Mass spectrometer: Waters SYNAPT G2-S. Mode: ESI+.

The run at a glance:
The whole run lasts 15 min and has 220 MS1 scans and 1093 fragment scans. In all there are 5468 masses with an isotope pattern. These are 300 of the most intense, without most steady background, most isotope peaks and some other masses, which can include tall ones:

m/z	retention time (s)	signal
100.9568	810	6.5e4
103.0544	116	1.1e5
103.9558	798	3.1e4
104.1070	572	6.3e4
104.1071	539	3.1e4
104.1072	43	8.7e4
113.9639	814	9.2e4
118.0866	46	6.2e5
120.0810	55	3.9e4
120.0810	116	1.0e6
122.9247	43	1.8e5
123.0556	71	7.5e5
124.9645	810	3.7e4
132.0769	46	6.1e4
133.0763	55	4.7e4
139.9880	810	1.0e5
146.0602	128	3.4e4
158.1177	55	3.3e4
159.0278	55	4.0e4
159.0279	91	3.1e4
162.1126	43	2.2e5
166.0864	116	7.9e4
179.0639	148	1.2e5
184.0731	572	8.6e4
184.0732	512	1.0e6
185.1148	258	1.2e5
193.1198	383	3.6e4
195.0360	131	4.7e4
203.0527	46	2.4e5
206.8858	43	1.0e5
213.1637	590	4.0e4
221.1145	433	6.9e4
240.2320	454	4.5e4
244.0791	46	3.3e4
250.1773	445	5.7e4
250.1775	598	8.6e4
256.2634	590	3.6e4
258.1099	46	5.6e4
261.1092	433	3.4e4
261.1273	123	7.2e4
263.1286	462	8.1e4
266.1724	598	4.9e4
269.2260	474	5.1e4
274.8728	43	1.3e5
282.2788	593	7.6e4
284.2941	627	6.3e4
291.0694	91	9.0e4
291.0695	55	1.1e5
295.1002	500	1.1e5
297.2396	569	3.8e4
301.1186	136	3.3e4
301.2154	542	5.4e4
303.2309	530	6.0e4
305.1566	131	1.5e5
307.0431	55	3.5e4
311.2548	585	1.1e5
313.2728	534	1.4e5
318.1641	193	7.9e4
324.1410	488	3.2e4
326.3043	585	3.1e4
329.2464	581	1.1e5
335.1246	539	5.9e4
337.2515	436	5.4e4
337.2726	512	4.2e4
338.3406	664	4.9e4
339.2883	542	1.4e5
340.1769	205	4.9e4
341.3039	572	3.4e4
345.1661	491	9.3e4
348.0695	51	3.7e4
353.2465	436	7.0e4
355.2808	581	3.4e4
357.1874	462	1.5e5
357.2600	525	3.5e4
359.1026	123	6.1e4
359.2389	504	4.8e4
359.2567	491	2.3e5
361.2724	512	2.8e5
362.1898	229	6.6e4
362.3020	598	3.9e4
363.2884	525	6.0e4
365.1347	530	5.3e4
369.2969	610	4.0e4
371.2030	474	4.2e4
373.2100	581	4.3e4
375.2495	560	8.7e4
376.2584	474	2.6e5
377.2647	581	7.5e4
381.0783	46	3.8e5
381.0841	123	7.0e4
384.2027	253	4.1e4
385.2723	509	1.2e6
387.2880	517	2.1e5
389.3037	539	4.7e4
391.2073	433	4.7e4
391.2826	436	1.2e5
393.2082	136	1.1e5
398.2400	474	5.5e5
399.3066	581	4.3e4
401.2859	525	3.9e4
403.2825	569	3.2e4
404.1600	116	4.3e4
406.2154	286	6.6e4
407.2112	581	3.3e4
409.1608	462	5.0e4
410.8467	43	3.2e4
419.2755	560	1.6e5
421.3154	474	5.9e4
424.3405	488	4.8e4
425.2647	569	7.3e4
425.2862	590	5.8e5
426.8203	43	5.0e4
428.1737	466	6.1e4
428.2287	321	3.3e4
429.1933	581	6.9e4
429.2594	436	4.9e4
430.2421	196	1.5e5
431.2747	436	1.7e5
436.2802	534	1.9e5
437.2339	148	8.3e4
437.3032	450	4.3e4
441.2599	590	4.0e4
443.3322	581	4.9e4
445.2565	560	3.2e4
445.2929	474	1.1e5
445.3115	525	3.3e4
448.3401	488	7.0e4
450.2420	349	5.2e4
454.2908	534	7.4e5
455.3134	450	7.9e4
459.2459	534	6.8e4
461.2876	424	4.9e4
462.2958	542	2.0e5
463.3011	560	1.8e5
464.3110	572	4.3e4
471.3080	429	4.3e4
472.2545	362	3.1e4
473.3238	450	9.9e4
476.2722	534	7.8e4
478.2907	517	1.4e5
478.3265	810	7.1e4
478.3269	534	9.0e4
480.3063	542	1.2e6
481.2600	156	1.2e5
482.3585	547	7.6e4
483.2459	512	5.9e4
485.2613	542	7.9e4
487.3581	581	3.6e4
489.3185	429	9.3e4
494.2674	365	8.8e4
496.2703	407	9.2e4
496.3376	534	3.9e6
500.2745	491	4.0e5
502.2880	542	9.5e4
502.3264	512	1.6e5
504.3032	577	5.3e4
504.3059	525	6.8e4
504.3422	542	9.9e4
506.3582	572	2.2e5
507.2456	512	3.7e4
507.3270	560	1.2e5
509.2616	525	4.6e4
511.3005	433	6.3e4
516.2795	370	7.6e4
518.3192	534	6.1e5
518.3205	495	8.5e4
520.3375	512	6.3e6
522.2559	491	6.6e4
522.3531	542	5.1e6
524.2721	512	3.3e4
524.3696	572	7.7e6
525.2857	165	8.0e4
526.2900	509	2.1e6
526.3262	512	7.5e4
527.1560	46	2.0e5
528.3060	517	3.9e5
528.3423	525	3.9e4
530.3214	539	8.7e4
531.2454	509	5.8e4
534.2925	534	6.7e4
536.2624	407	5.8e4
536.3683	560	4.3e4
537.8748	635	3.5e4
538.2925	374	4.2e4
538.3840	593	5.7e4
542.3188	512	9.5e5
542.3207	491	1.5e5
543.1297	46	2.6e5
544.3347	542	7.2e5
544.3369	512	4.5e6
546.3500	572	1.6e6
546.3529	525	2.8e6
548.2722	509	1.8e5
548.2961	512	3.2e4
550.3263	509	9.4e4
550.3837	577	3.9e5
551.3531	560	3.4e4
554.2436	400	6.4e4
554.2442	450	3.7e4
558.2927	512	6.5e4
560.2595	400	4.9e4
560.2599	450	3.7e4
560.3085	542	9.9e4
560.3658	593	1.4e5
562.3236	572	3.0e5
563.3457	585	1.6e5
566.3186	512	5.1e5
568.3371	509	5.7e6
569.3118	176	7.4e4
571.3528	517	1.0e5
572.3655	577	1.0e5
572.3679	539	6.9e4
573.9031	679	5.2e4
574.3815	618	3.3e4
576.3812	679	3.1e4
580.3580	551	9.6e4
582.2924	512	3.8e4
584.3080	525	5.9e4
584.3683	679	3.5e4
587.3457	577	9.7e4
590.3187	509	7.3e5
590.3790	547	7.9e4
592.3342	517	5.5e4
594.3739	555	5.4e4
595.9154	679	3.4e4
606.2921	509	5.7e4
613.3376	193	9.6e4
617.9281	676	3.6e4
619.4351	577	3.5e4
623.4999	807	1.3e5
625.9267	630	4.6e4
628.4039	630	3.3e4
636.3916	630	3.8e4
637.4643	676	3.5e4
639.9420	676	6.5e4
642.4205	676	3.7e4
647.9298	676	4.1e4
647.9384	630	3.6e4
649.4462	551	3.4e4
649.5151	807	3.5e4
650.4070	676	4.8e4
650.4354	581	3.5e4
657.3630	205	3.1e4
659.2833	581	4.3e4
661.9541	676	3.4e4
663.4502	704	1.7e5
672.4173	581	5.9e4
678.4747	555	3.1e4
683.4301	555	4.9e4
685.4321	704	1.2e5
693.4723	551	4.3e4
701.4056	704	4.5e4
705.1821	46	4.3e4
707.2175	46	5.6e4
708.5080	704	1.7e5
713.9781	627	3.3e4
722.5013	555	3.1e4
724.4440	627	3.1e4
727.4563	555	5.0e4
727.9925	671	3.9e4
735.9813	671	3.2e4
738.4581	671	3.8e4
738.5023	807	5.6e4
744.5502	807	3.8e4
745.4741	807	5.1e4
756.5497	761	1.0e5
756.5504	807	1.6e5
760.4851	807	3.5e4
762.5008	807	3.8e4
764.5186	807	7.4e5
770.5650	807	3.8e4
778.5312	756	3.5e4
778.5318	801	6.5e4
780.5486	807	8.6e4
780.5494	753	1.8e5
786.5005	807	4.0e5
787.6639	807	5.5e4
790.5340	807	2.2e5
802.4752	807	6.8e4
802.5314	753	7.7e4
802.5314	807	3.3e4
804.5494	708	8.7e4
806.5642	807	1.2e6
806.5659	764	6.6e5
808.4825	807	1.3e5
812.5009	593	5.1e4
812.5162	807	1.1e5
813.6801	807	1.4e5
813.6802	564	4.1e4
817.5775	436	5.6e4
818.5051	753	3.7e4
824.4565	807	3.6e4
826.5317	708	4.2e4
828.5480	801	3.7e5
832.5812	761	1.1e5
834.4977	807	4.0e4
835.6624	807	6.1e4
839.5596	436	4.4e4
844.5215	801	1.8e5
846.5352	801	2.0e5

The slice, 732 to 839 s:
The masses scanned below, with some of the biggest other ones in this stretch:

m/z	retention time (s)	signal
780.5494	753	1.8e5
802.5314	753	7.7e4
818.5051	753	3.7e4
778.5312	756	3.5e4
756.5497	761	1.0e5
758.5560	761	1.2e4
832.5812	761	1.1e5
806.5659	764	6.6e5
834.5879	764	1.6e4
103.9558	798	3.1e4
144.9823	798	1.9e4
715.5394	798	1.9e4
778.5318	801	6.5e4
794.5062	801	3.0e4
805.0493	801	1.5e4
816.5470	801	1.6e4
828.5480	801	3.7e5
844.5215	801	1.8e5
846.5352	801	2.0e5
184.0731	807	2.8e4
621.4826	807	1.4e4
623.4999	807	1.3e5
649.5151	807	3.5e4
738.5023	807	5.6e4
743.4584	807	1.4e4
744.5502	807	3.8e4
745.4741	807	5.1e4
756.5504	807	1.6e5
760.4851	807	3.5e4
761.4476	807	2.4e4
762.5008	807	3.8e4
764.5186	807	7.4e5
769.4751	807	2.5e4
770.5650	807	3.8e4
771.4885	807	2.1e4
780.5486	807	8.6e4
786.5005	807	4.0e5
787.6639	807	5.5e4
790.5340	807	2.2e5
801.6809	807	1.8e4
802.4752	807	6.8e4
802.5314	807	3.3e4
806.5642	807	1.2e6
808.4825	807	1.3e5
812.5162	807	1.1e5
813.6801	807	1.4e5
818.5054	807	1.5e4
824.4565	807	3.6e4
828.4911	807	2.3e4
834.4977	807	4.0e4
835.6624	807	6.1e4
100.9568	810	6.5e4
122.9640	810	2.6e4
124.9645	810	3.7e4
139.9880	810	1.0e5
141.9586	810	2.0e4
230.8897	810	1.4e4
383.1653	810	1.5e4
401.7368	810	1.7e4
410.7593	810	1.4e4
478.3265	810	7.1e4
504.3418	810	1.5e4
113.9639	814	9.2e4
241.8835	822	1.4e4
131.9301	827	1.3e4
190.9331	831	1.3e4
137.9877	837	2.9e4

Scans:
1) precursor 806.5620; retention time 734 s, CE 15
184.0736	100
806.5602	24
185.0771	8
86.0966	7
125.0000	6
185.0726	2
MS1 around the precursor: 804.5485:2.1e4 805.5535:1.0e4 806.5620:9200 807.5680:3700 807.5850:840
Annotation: Level 3: PC 38:6 | C46H80NO8P | [M+H]+.
Assigned peaks:
  184.0736: C5H15NO4P+
  125.0000: C2H6O4P+
  86.0966: C5H12N+

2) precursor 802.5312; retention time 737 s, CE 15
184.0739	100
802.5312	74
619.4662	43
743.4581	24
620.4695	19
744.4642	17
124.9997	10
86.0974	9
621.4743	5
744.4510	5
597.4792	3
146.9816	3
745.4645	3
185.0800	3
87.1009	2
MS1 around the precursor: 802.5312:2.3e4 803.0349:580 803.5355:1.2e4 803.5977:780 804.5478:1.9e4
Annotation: No confident formula. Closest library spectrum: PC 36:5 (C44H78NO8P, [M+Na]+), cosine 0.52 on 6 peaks; too weak to name it.

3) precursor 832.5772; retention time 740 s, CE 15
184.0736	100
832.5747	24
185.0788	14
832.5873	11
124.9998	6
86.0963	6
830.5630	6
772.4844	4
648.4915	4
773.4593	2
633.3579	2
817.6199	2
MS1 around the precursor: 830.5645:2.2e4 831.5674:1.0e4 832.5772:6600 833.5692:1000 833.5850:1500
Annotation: C48H83NO8P+; most likely C48H82NO8P as [M+H]+. No structure assigned. Estimated probability 0.95. Class: Glycerophospholipids.
Assigned peaks:
  832.5873: precursor
  184.0736: C5H15NO4P+
  124.9998: C2H6O4P+
  86.0963: C5H12N+

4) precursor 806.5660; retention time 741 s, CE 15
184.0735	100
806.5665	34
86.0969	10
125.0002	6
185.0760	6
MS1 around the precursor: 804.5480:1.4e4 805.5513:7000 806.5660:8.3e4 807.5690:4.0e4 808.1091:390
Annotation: Lipid PC 38:6 (C46H80NO8P, [M+H]+); chains and positions are not fixed. Estimated probability 0.97.
Assigned peaks:
  806.5665: precursor
  184.0735: C5H15NO4P+
  125.0002: C2H6O4P+
  86.0969: C5H12N+

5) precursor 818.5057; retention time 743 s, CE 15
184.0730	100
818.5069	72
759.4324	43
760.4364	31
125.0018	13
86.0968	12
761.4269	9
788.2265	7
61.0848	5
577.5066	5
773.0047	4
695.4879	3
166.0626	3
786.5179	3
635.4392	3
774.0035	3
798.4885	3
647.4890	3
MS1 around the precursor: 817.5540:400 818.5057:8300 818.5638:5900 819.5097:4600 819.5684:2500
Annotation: Lipid PC 36:5 (C44H78NO8P, [M+K]+); chains and positions are not fixed. This ion alone may not settle the call. Estimated probability 0.93.
Assigned peaks:
  818.5069: precursor
  86.0968: C5H12N+

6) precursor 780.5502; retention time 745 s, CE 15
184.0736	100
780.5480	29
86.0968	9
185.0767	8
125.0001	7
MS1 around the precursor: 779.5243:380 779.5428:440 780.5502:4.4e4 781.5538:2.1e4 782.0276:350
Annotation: Appears at about the same time as scan 5, and the two masses fit one molecule, C44H78NO8P, as [M+K]+ there and [M+H]+ here. [M+H]+ of PC 36:5, C44H78NO8P (rule-based lipid annotation). Only the total of carbons and double bonds is known.
Assigned peaks:
  780.5480: precursor
  184.0736: C5H15NO4P+
  125.0001: C2H6O4P+
  86.0968: C5H12N+

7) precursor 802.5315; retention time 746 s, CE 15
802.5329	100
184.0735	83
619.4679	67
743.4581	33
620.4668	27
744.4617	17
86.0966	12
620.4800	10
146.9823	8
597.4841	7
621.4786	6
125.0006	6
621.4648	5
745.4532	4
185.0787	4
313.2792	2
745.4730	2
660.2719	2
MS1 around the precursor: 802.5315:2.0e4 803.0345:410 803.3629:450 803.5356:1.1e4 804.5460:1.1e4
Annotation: Appears at about the same time as scan 5, and together they fit one molecule, C44H78NO8P, as [M+K]+ there and [M+Na]+ here. The ion is then C44H78NNaO8P+.
Assigned peaks:
  802.5329: precursor
  619.4679: C32H69NaO7P+
  146.9823: C2H5NaO4P+
  86.0966: C5H12N+

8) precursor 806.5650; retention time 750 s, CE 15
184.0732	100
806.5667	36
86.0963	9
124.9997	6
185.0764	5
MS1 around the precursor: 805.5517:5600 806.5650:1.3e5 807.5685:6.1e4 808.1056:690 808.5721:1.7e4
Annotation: [M+H]+ of PC 38:6, C46H80NO8P (rule-based lipid annotation). Sum composition; the individual chains are not resolved.
Assigned peaks:
  806.5667: precursor
  184.0732: C5H15NO4P+
  124.9997: C2H6O4P+
  86.0963: C5H12N+

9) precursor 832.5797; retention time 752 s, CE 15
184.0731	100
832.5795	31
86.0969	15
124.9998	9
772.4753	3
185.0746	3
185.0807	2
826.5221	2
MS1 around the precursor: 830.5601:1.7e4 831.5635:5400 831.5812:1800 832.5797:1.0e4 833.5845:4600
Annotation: Fragments are those of a phosphatidylcholine. Mass fits PC 40:7, C48H82NO8P, as [M+H]+.
Assigned peaks:
  832.5795: precursor
  184.0731: C5H15NO4P+
  124.9998: C2H6O4P+
  86.0969: C5H12N+

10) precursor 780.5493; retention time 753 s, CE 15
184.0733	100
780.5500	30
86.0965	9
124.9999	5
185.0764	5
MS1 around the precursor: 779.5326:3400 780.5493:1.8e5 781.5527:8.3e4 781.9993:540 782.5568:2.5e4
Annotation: Appears at about the same time as scan 5, and together they fit one molecule, C44H78NO8P, as [M+K]+ there and [M+H]+ here. So this ion is probably C44H79NO8P+.
Assigned peaks:
  780.5500: precursor
  184.0733: C5H15NO4P+
  124.9999: C2H6O4P+
  86.0965: C5H12N+

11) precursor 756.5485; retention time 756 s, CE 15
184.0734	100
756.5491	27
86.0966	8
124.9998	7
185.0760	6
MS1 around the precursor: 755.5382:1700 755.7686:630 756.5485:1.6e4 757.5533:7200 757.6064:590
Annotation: C42H79NO8P+; most likely C42H78NO8P as [M+H]+. No structure assigned. Estimated probability 0.98. Class: Glycerophospholipids.
Assigned peaks:
  756.5491: precursor
  184.0734: C5H15NO4P+
  124.9998: C2H6O4P+
  86.0966: C5H12N+

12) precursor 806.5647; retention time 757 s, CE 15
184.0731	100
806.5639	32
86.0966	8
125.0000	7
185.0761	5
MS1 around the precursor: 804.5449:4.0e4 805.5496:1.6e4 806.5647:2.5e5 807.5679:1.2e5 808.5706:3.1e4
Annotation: Lipid PC 38:6 (C46H80NO8P, [M+H]+); chains and positions are not fixed. Estimated probability 0.97.
Assigned peaks:
  806.5639: precursor
  184.0731: C5H15NO4P+
  125.0000: C2H6O4P+
  86.0966: C5H12N+

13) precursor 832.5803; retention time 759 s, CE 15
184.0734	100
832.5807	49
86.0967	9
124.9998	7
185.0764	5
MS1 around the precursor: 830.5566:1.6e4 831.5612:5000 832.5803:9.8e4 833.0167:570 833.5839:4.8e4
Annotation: C48H83NO8P+; most likely C48H82NO8P as [M+H]+. No structure assigned. Estimated probability 0.99.
Assigned peaks:
  832.5807: precursor
  184.0734: C5H15NO4P+
  124.9998: C2H6O4P+
  86.0967: C5H12N+

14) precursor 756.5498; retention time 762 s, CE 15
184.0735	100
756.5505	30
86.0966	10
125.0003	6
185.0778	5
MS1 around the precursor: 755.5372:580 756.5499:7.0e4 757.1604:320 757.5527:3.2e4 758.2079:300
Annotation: Level 3: PC 34:3 | C42H78NO8P | [M+H]+. Sum composition; the individual chains are not resolved.
Assigned peaks:
  756.5505: precursor
  184.0735: C5H15NO4P+
  125.0003: C2H6O4P+
  86.0966: C5H12N+

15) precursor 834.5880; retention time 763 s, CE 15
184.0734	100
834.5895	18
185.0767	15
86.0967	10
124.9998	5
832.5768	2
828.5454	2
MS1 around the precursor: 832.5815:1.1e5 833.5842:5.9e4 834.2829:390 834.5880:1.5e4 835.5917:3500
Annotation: Probably PC 40:7, C48H82NO8P, as [M+H]+. The selected precursor is its M+2 isotope peak. Estimated probability 0.80.

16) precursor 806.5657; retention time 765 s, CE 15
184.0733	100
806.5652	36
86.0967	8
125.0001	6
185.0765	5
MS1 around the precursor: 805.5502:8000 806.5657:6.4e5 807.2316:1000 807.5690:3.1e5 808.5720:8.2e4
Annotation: Lipid PC 38:6 (C46H80NO8P, [M+H]+); chains and positions are not fixed. Estimated probability 0.97.
Assigned peaks:
  806.5652: precursor
  184.0733: C5H15NO4P+
  125.0001: C2H6O4P+
  86.0967: C5H12N+

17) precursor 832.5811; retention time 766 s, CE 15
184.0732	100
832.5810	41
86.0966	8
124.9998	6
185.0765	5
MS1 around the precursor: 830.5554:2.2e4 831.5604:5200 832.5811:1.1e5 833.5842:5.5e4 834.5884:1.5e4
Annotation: [M+H]+ of PC 40:7, C48H82NO8P (rule-based lipid annotation). Only the total of carbons and double bonds is known.
Assigned peaks:
  832.5810: precursor
  184.0732: C5H15NO4P+
  124.9998: C2H6O4P+
  86.0966: C5H12N+

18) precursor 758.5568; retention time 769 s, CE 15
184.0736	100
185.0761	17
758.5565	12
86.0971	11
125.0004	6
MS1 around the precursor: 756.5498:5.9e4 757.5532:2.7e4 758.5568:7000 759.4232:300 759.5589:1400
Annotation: Probably PC 34:3, C42H78NO8P, as [M+H]+. The selected precursor is its M+2 isotope peak. Estimated probability 0.83.

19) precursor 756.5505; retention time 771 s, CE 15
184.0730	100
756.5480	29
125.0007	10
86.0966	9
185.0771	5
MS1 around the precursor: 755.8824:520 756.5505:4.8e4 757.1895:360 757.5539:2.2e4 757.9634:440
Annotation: Lipid: PC 34:3 (C42H78NO8P, [M+H]+).
Assigned peaks:
  756.5480: precursor
  184.0730: C5H15NO4P+
  125.0007: C2H6O4P+
  86.0966: C5H12N+

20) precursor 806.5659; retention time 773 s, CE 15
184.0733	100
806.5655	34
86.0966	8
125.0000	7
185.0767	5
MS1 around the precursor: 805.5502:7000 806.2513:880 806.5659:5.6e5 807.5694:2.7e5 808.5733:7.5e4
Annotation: Lipid PC 38:6 (C46H80NO8P, [M+H]+); chains and positions are not fixed. Estimated probability 0.97.
Assigned peaks:
  806.5655: precursor
  184.0733: C5H15NO4P+
  125.0000: C2H6O4P+
  86.0966: C5H12N+

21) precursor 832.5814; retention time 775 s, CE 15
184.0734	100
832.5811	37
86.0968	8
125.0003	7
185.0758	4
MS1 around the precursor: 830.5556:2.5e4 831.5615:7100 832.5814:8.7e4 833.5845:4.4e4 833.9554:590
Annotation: PC 40:7, C48H82NO8P, [M+H]+; phosphatidylcholine by its class-specific fragments.
Assigned peaks:
  832.5811: precursor
  184.0734: C5H15NO4P+
  125.0003: C2H6O4P+
  86.0968: C5H12N+

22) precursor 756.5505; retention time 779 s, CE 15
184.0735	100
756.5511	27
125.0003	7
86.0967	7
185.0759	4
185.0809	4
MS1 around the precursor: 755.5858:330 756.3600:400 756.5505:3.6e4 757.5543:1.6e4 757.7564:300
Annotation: Fragments are those of a phosphatidylcholine. Mass fits PC 34:3, C42H78NO8P, as [M+H]+. Sum composition; the individual chains are not resolved.
Assigned peaks:
  756.5511: precursor
  184.0735: C5H15NO4P+
  125.0003: C2H6O4P+
  86.0967: C5H12N+

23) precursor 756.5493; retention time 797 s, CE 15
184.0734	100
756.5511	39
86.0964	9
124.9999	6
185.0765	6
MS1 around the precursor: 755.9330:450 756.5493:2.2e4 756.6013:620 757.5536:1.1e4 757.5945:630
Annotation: Level 3: PC 34:3 | C42H78NO8P | [M+H]+. Sum composition; the individual chains are not resolved.
Assigned peaks:
  756.5511: precursor
  184.0734: C5H15NO4P+
  124.9999: C2H6O4P+
  86.0964: C5H12N+

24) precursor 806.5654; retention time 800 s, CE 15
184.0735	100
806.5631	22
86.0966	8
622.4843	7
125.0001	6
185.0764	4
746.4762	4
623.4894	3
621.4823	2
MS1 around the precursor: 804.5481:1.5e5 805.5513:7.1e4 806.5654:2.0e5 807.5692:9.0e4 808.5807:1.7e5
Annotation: Level 3: PC 38:6 | C46H80NO8P | [M+H]+.
Assigned peaks:
  806.5631: precursor
  622.4843: C40H64NO4+
  184.0735: C5H15NO4P+
  125.0001: C2H6O4P+
  86.0966: C5H12N+

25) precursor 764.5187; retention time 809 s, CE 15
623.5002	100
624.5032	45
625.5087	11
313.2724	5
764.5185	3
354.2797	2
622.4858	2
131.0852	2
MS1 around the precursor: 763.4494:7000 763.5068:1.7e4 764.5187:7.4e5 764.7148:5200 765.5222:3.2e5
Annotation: PE 38:6, C43H74NO8P, [M+H]+; phosphatidylethanolamine by its class-specific fragments. Only the total of carbons and double bonds is known.

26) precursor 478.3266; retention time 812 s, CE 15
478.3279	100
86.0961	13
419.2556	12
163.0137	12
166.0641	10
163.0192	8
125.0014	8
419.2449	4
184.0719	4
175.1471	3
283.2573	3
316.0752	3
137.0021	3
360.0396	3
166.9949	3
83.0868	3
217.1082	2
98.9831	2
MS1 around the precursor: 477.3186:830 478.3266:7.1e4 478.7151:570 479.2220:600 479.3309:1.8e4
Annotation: Composition C24H49NO6P+; not identified further. A better scan would help confirm this.

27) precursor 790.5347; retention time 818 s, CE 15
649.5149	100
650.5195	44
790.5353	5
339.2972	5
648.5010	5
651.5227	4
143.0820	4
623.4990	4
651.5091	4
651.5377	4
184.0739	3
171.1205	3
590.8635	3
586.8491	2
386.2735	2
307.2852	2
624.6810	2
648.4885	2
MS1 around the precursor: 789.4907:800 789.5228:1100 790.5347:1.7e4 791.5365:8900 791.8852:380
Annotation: Composition C45H77NO8P+; not identified further.

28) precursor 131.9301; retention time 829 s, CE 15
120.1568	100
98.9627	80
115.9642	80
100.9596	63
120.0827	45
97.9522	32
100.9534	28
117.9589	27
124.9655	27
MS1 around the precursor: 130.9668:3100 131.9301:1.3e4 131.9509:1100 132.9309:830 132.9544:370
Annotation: Likely inorganic or metal-containing ion. A better scan would help confirm this. Estimated probability 0.78.

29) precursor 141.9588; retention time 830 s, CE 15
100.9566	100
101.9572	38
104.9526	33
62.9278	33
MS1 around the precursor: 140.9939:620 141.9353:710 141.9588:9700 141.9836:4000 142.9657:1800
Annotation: Likely inorganic or metal-containing ion. A better scan would help confirm this. Estimated probability 0.78.

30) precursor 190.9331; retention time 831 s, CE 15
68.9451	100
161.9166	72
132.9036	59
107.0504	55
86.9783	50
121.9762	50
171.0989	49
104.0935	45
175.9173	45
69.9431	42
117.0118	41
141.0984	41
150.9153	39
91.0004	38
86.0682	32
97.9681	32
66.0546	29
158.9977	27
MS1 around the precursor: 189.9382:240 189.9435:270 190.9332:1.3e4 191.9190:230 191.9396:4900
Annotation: Likely inorganic or metal-containing ion. A better scan would help confirm this. Estimated probability 0.75.

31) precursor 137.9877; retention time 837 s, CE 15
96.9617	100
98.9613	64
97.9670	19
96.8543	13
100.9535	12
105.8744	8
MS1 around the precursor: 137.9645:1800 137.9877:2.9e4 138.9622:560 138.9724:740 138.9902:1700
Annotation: Likely inorganic or metal-containing ion. A better scan would help confirm this. Estimated probability 0.78.

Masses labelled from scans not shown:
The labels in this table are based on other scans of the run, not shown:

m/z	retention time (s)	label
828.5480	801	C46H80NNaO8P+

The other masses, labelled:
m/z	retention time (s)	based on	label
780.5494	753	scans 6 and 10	PC 36:5, C44H78NO8P [M+H]+
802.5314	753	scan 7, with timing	probably [M+Na]+ of the molecule that gives 780.5494 (PC 36:5)
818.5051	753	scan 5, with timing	probably [M+K]+ of the molecule that gives 780.5494 (PC 36:5)
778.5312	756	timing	probably [M+Na]+ of the molecule that gives 756.5497 (PC 34:3)
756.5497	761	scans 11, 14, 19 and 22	PC 34:3, C42H78NO8P [M+H]+
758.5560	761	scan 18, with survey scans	probably an isotope peak of 756.5497
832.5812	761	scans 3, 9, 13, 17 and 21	PC 40:7, C48H82NO8P [M+H]+
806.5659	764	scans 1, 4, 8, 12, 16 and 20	PC 38:6, C46H80NO8P [M+H]+
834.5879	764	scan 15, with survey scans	probably an isotope peak of 832.5812
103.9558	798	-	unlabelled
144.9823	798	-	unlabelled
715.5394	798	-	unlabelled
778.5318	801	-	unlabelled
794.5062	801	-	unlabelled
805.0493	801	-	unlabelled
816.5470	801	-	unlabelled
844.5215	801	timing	probably [M+K]+ of the molecule that gives 828.5480 (C46H80NO8P)
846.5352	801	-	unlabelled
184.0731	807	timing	probably an in-source fragment of the molecule that gives 806.5642 (PC 38:6)
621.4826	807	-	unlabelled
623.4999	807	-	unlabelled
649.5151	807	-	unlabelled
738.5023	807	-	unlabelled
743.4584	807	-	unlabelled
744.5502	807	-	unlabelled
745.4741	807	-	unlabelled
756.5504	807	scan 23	PC 34:3, C42H78NO8P [M+H]+
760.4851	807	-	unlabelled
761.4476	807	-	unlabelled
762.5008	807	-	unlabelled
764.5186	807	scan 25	PE 38:6, C43H74NO8P [M+H]+
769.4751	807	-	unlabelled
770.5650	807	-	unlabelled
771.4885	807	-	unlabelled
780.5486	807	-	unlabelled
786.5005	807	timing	probably [M+Na]+ of the molecule that gives 764.5186 (PE 38:6)
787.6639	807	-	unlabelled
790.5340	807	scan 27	probably C45H77NO8P+, which with 812.5162, 828.4911 and 834.4977 fits [M+H]+ of C45H76NO8P
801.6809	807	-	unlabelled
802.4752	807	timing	probably [M+K]+ of the molecule that gives 764.5186 (PE 38:6)
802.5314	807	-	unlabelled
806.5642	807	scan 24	PC 38:6, C46H80NO8P [M+H]+
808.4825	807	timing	probably [M+2Na-H]+ of the molecule that gives 764.5186 (PE 38:6)
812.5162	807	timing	probably [M+Na]+ of the molecule that gives 790.5340 (C45H76NO8P)
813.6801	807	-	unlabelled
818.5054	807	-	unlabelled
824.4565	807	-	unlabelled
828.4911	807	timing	probably [M+K]+ of the molecule that gives 790.5340 (C45H76NO8P)
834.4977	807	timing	probably [M+2Na-H]+ of the molecule that gives 790.5340 (C45H76NO8P)
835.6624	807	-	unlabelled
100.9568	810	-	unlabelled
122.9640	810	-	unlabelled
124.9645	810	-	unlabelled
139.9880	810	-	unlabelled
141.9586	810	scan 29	probably an inorganic or metal-containing ion
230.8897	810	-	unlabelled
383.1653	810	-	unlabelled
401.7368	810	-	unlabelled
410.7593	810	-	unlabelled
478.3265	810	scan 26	probably C24H49NO6P+
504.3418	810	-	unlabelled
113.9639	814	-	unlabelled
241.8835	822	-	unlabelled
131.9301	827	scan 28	probably an inorganic or metal-containing ion
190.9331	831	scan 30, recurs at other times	probably an inorganic or metal-containing ion (perhaps background, or a peak's tail)
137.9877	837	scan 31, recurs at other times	probably an inorganic or metal-containing ion (perhaps background, or a peak's tail)

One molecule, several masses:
- At 753 s, 3 masses probably come from one molecule, PC 36:5 (C44H78NO8P): 780.5494 [M+H]+, 802.5314 [M+Na]+ and 818.5051 [M+K]+.
- At 761 s, 2 masses probably come from one molecule, PC 34:3 (C42H78NO8P): 756.5497 [M+H]+ and 778.5312 [M+Na]+.
- At 801 s, 2 masses probably come from one molecule, C46H80NO8P: 828.5480 [M+Na]+ and 844.5215 [M+K]+.
- At 807 s, 2 masses probably come from one molecule, PC 38:6 (C46H80NO8P): 806.5642 [M+H]+ and 184.0731 fragment.
- At 807 s, 4 masses probably come from one molecule, PE 38:6 (C43H74NO8P): 764.5186 [M+H]+, 786.5005 [M+Na]+, 802.4752 [M+K]+ and 808.4825 [M+2Na-H]+.
- At 807 s, 4 masses probably come from one molecule, C45H76NO8P: 790.5340 [M+H]+, 812.5162 [M+Na]+, 828.4911 [M+K]+ and 834.4977 [M+2Na-H]+.